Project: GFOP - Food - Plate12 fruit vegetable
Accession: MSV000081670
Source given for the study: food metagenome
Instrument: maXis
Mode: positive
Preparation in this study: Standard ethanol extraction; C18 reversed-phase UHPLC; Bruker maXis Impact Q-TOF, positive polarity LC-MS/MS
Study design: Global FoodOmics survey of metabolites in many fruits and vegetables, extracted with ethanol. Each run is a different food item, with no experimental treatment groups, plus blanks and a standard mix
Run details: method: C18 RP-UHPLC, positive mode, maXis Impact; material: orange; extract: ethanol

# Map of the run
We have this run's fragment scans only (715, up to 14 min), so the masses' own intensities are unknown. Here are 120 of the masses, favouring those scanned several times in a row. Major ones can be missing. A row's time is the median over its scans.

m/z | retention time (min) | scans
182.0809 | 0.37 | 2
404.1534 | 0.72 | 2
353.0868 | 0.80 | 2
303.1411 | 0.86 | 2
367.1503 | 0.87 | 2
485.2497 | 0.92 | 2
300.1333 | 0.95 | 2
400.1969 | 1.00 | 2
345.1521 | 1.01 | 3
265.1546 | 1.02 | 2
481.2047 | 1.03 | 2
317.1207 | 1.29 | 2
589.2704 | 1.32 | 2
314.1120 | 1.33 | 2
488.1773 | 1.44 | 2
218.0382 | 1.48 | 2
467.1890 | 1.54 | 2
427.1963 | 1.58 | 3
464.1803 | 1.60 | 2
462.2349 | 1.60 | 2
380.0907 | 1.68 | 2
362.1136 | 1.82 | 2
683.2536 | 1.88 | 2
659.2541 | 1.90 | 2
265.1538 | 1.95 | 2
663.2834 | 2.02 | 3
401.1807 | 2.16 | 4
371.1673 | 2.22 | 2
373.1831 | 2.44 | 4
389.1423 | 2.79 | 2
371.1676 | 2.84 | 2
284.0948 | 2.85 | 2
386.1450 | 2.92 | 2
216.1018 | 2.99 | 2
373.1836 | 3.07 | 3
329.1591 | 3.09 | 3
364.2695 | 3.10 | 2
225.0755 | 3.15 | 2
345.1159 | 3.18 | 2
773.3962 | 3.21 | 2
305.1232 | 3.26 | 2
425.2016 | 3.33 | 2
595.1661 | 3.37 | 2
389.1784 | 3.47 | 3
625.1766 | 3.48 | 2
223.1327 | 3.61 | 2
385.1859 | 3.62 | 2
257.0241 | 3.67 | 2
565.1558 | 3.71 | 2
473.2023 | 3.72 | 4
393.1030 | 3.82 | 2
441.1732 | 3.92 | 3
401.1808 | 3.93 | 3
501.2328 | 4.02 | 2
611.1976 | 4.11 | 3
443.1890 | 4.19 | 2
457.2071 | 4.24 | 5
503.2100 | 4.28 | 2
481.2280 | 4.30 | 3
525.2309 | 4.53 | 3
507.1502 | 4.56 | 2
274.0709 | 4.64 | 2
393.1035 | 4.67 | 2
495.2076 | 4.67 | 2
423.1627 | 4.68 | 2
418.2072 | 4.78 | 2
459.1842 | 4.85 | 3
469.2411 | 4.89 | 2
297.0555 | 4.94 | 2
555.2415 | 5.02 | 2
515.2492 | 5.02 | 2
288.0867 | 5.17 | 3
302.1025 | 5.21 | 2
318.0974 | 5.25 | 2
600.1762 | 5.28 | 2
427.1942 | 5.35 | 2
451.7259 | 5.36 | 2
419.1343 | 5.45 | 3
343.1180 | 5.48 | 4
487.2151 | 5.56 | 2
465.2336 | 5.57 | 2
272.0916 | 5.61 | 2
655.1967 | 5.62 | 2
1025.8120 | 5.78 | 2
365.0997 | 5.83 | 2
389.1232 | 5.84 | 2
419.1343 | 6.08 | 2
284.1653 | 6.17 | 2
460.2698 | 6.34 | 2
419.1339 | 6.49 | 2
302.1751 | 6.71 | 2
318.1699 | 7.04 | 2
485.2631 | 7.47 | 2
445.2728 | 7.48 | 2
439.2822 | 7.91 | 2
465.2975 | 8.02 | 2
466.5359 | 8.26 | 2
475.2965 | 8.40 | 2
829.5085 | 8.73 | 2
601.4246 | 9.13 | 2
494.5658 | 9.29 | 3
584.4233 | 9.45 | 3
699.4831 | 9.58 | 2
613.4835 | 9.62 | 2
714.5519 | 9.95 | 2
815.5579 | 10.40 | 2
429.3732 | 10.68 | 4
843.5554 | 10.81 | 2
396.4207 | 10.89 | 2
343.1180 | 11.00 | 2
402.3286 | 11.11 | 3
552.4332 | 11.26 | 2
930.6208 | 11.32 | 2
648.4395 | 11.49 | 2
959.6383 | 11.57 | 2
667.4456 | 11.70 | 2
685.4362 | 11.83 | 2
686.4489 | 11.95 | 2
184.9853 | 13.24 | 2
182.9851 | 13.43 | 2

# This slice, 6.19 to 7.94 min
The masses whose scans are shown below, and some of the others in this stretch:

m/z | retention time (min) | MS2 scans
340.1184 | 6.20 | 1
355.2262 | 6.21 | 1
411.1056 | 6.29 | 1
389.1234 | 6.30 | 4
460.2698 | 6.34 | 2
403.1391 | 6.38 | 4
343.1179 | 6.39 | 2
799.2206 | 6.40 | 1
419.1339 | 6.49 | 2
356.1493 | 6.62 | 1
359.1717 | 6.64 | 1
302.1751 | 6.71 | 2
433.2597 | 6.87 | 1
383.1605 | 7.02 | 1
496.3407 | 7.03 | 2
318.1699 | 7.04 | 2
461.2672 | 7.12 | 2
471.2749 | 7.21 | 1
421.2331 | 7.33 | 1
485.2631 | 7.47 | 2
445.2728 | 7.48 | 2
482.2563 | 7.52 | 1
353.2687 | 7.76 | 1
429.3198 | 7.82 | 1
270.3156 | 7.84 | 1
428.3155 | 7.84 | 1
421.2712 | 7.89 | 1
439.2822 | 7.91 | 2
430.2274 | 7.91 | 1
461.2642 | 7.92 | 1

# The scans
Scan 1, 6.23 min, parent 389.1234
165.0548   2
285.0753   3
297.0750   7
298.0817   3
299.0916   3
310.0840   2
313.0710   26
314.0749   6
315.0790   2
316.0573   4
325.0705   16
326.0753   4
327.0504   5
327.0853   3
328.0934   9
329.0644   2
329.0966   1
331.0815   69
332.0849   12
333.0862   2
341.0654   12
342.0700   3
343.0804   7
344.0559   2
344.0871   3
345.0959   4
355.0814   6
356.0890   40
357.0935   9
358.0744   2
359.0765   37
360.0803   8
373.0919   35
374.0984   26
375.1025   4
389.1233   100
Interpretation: Level 2: Artemetin | C20H20O8 | [M+H]+ | COc1ccc(-c2oc3cc(OC)c(OC)c(O)c3c(=O)c2OC)cc1OC. Class: Phenylpropanoids and polyketides / Flavonoids.
Peaks: 165.0548 C9H9O3+; 285.0753 C16H13O5+; 297.0750 C17H13O5+ (C3H8O3 lost); 299.0916 C17H15O5+ (C3H6O3 lost); 313.0710 C17H13O6+ (C3H8O2 lost); 325.0705 C18H13O6+; 327.0504 C17H11O7+; 327.0853 C18H15O6+ (C2H6O2 lost); 328.0934 C18H16O6+•; 331.0815 C17H15O7+ (C3H6O lost); 341.0654 C18H13O7+; 343.0804 C18H15O7+ (C2H6O lost); 345.0959 C18H17O7+ (C2H4O lost); 355.0814 C19H15O7+; 356.0890 C19H16O7+•; 359.0765 C18H15O8+ (C2H6 lost); 373.0919 C19H17O8+ (CH4 lost); 374.0984 C19H18O8+•; 389.1233 C20H21O8+ (precursor)

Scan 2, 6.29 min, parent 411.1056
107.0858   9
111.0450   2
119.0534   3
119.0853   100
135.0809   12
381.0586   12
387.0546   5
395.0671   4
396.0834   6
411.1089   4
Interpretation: Comes out with scan 1, and together they fit one molecule, C20H20O8, as [M+H]+ there and [M+Na]+ here. So this ion is probably C20H20NaO8+.
Peaks: 107.0858 C8H11+; 119.0853 C9H11+; 135.0809 C9H11O+; 381.0586 C18H14NaO8+ (C2H6 lost); 411.1089 C20H20NaO8+ (precursor)

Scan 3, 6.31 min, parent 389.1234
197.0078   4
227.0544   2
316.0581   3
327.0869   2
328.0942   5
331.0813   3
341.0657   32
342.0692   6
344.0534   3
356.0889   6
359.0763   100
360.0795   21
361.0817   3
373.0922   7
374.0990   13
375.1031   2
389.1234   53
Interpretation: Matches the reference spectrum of 5-Demethylnobiletin. Formula C20H20O8, ion [M+H]+, structure COc1c(OC)c(O)c2c(=O)cc(-c3ccc(OC)c(OC)c3)oc2c1OC. Class: Flavonoids.
Peaks: 197.0078 C8H5O6+; 227.0544 C10H11O6+; 327.0869 C18H15O6+ (C2H6O2 lost); 331.0813 C17H15O7+ (C3H6O lost); 341.0657 C18H13O7+; 359.0763 C18H15O8+ (C2H6 lost); 373.0922 C19H17O8+ (CH4 lost); 374.0990 C19H18O8+•; 389.1234 C20H21O8+ (precursor)

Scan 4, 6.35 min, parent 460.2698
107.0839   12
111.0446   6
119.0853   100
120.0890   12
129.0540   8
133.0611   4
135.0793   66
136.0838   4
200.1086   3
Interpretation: Small ions: 119.0853 C9H11+, 111.0446 C6H7O2+. Formula: undetermined. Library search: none.

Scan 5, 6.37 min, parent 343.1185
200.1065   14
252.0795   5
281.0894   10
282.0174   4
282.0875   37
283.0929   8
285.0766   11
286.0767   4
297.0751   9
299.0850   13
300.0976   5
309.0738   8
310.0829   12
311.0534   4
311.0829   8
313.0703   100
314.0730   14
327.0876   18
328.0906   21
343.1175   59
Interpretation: Candidate ion formulas, none certain: C19H19O6+, score 0.74. The first would be C19H18O6 as [M+H]+. Assuming C19H19O6+: assigned product ions: 327.0876 C18H15O6+, 313.0703 C17H13O6+, 297.0751 C17H13O5+, 285.0766 C16H13O5+. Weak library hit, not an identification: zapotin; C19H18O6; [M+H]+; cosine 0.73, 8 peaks.

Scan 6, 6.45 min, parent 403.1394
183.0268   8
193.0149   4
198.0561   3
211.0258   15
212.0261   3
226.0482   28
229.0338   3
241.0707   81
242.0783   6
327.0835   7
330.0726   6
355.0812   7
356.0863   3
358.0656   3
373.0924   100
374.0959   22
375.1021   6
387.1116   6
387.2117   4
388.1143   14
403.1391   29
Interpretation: Likely formula C21H22O8 ([M+H]+, ion C21H23O8+). (p = 0.97).
Ranked candidates for C21H22O8 [M+H]+: 2-(2,6-dimethoxyphenyl)-5,6,7,8-tetramethoxychromen-4-one, COc1cccc(OC)c1-c1cc(=O)c2c(OC)c(OC)c(OC)c(OC)c2o1, p=7%; COc1ccc(OC)c(-c2cc(=O)c3c(OC)c(OC)c(OC)c(OC)c3o2)c1, p=6%; Nobiletin, COc1ccc(-c2cc(=O)c3c(OC)c(OC)c(OC)c(OC)c3o2)cc1OC, p=4%; not listed, p=83%
Peaks: 241.0707 C11H13O6+; 355.0812 C19H15O7+; 373.0924 C19H17O8+ (C2H6 lost); 388.1143 C20H20O8+•; 403.1391 C21H23O8+ (precursor)

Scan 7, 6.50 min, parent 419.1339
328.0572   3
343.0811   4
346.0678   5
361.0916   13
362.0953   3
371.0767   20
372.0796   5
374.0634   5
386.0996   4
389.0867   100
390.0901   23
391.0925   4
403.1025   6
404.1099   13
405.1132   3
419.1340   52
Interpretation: [M+H]+ of C21H22O9; a weak lead is 7-Hydroxy-3,3',4',5,6,8-hexamethoxyflavone, COc1ccc(-c2oc3c(OC)c(O)c(OC)c(OC)c3c(=O)c2OC)cc1OC or something close to it. (p = 0.53). Likely class: Flavonoids.
Peaks: 361.0916 C18H17O8+ (C3H6O lost); 371.0767 C19H15O8+; 389.0867 C19H17O9+ (C2H6 lost); 403.1025 C20H19O9+ (CH4 lost); 404.1099 C20H20O9+•; 419.1340 C21H23O9+ (precursor)

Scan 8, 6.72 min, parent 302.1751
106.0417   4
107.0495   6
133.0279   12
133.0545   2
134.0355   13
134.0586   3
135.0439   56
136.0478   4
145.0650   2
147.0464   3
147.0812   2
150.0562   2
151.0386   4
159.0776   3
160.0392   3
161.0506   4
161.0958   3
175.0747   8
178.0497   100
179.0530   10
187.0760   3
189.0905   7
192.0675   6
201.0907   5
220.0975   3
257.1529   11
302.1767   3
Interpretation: Likely formula C18H23NO3 ([M+H]+, ion C18H24NO3+). (p = 0.98). Likely class: Prenol lipids.
Peaks: 107.0495 C7H7O+; 133.0279 C8H5O2+; 134.0355 C8H6O2+•; 135.0439 C8H7O2+; 151.0386 C8H7O3+; 175.0747 C11H11O2+; 178.0497 C9H8NO3+; 189.0905 C12H13O2+; 201.0907 C13H13O2+; 257.1529 C17H21O2+ (CH3NO lost); 302.1767 C18H24NO3+ (precursor)

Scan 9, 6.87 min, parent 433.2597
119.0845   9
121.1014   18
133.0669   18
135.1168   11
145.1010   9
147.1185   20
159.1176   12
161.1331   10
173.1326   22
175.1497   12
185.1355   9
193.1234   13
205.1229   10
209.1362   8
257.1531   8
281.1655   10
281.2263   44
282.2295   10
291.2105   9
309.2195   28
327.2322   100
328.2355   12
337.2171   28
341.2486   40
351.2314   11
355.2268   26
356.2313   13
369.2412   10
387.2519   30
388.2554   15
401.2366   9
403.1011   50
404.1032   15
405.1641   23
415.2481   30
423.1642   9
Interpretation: Likely formula C25H36O6 ([M+H]+, ion C25H37O6+). (p = 0.87).
Peaks: 119.0845 C9H11+; 121.1014 C9H13+; 135.1168 C10H15+; 145.1010 C11H13+; 159.1176 C12H15+; 161.1331 C12H17+; 173.1326 C13H17+; 205.1229 C13H17O2+; 257.1531 C17H21O2+; 281.2263 C21H29+; 291.2105 C22H27+; 327.2322 C22H31O2+; 337.2171 C23H29O2+; 341.2486 C23H33O2+ (C2H4O4 lost); 351.2314 C24H31O2+; 355.2268 C23H31O3+ (C2H6O3 lost); 369.2412 C24H33O3+ (CH2O2 + H2O lost); 387.2519 C24H35O4+ (CH2O2 lost); 415.2481 C25H35O5+ (H2O lost)

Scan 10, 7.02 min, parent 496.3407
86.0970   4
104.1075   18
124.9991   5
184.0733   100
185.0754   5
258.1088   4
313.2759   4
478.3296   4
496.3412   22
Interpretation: LPC 16:0, C24H50NO7P, [M+H]+; lysophosphatidylcholine by its class-specific fragments.
Peaks: 86.0970 C5H12N+; 104.1075 C5H14NO+; 124.9991 C2H6O4P+; 184.0733 C5H15NO4P+; 478.3296 C24H49NO6P+ (H2O lost); 496.3412 C24H51NO7P+ (precursor)

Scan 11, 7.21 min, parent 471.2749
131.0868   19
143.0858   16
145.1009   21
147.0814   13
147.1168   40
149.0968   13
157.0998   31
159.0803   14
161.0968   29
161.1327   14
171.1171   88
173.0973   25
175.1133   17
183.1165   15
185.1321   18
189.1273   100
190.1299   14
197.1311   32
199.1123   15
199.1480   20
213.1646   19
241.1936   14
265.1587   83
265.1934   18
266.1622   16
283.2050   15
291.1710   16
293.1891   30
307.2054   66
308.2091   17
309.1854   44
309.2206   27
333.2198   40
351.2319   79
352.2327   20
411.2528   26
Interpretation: Likely formula C28H38O6 ([M+H]+, ion C28H39O6+). (p = 0.89).
Peaks: 143.0858 C11H11+; 145.1009 C11H13+; 147.1168 C11H15+; 149.0968 C10H13O+; 159.0803 C11H11O+; 161.0968 C11H13O+; 161.1327 C12H17+; 171.1171 C13H15+; 183.1165 C14H15+; 185.1321 C14H17+; 189.1273 C13H17O+; 199.1123 C14H15O+; 199.1480 C15H19+; 213.1646 C16H21+; 265.1587 C19H21O+; 283.2050 C20H27O+; 293.1891 C21H25O+; 307.2054 C22H27O+; 309.1854 C21H25O2+; 309.2206 C22H29O+; 333.2198 C24H29O+; 351.2319 C24H31O2+; 411.2528 C26H35O4+ (C2H4O2 lost)

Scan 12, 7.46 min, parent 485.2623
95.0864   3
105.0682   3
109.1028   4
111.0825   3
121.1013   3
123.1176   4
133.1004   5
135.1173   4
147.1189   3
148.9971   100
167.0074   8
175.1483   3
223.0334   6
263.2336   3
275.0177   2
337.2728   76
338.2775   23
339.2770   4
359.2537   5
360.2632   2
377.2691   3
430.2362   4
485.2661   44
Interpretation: [M+Na]+ of C23H43O7P; a weak lead is CCCCCC=CCC=CCCCCCCCC(=O)OCC(O)COP(=O)(O)OCC or something close to it. (p = 0.52). Likely class: Glycerophospholipids.
Ranked candidates for C23H43O7P [M+Na]+: CCCCCC=CCC=CCCCCCCCC(=O)OCC(O)COP(=O)(O)OCC, p=35%; CCCCCC=CCC=CCCCCCCCC(=O)OCC(O)COP(=O)(OC)OC (in silico), p=7%; not listed, p=58%
Peaks: 123.1176 C9H15+; 133.1004 C10H13+; 148.9971 C2H7NaO4P+; 167.0074 C2H9NaO5P+; 223.0334 C5H13NaO6P+; 337.2728 C21H37O3+; 485.2661 C23H43NaO7P+ (precursor)

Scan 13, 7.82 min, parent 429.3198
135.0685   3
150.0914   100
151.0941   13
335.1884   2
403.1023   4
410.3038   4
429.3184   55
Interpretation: Best ion formula, uncertain: C27H42NO3+. The selected precursor is its M+1 isotope peak. (p = 0.73)

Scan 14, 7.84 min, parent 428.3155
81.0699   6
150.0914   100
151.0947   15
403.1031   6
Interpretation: Best ion formula, uncertain: C27H42NO3+. (p = 0.76).
Peaks: 81.0699 C6H9+; 150.0914 C9H12NO+

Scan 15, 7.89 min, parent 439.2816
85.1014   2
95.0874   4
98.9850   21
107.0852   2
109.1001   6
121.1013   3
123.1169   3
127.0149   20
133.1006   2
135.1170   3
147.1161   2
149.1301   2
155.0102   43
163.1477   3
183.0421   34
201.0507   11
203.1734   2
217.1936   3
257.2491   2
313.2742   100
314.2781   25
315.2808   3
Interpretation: [M+H]+ of C21H43O7P; a weak lead is CCCCCCCCCCCCCCCC(=O)OCC(O)COP(=O)(O)OCC or something close to it. (p = 0.68). Likely class: Glycerophospholipids.
Peaks: 98.9850 H4O4P+; 127.0149 C2H8O4P+; 155.0102 C3H8O5P+; 183.0421 C5H12O5P+; 313.2742 C19H37O3+

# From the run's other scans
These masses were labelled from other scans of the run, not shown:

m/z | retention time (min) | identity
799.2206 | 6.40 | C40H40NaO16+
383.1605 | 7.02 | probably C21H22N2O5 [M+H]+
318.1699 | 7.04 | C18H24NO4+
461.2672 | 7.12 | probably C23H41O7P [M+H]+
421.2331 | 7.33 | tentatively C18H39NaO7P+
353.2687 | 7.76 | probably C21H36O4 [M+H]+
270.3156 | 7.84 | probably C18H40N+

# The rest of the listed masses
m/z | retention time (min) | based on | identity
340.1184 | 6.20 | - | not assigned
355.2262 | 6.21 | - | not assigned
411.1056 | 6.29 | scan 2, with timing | probably [M+Na]+ of the molecule that gives 389.1234 (putatively Artemetin)
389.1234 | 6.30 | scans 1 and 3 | putatively Artemetin, C20H20O8 [M+H]+
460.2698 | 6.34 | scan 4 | not assigned
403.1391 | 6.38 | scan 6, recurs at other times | probably C21H22O8 [M+H]+ (perhaps background, or a peak's tail)
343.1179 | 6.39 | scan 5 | not assigned
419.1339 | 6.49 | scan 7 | tentatively 7-Hydroxy-3,3',4',5,6,8-hexamethoxyflavone or an isomer, C21H22O9 [M+H]+
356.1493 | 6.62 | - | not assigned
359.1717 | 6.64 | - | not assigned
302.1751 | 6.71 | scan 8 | probably C18H23NO3 [M+H]+
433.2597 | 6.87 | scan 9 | probably C25H36O6 [M+H]+
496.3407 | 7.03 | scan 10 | LPC 16:0, C24H50NO7P [M+H]+
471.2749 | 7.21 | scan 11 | probably C28H38O6 [M+H]+
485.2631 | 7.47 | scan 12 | tentatively CCCCCC=CCC=CCCCCCCCC(=O)OCC(O)COP(=O)(O)OCC or an isomer, C23H43O7P [M+Na]+
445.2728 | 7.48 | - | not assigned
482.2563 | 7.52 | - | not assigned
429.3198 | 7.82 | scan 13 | perhaps an isotope peak of C27H42NO3+
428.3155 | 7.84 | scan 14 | tentatively C27H42NO3+
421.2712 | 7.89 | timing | probably [M+H-H2O]+ of the molecule that gives 439.2822 (tentatively CCCCCCCCCCCCCCCC(=O)OCC(O)COP(=O)(O)OCC or an isomer)
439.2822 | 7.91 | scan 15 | tentatively CCCCCCCCCCCCCCCC(=O)OCC(O)COP(=O)(O)OCC or an isomer, C21H43O7P [M+H]+
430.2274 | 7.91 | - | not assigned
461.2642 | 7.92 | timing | probably [M+Na]+ of the molecule that gives 439.2822 (tentatively CCCCCCCCCCCCCCCC(=O)OCC(O)COP(=O)(O)OCC or an isomer)

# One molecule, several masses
- At 6.30 min, 2 masses probably come from one molecule, putatively Artemetin (C20H20O8): 389.1234 [M+H]+ and 411.1056 [M+Na]+.
- At 7.91 min, 3 masses probably come from one molecule, tentatively CCCCCCCCCCCCCCCC(=O)OCC(O)COP(=O)(O)OCC or an isomer (C21H43O7P): 439.2822 [M+H]+, 461.2642 [M+Na]+ and 421.2712 [M+H-H2O]+.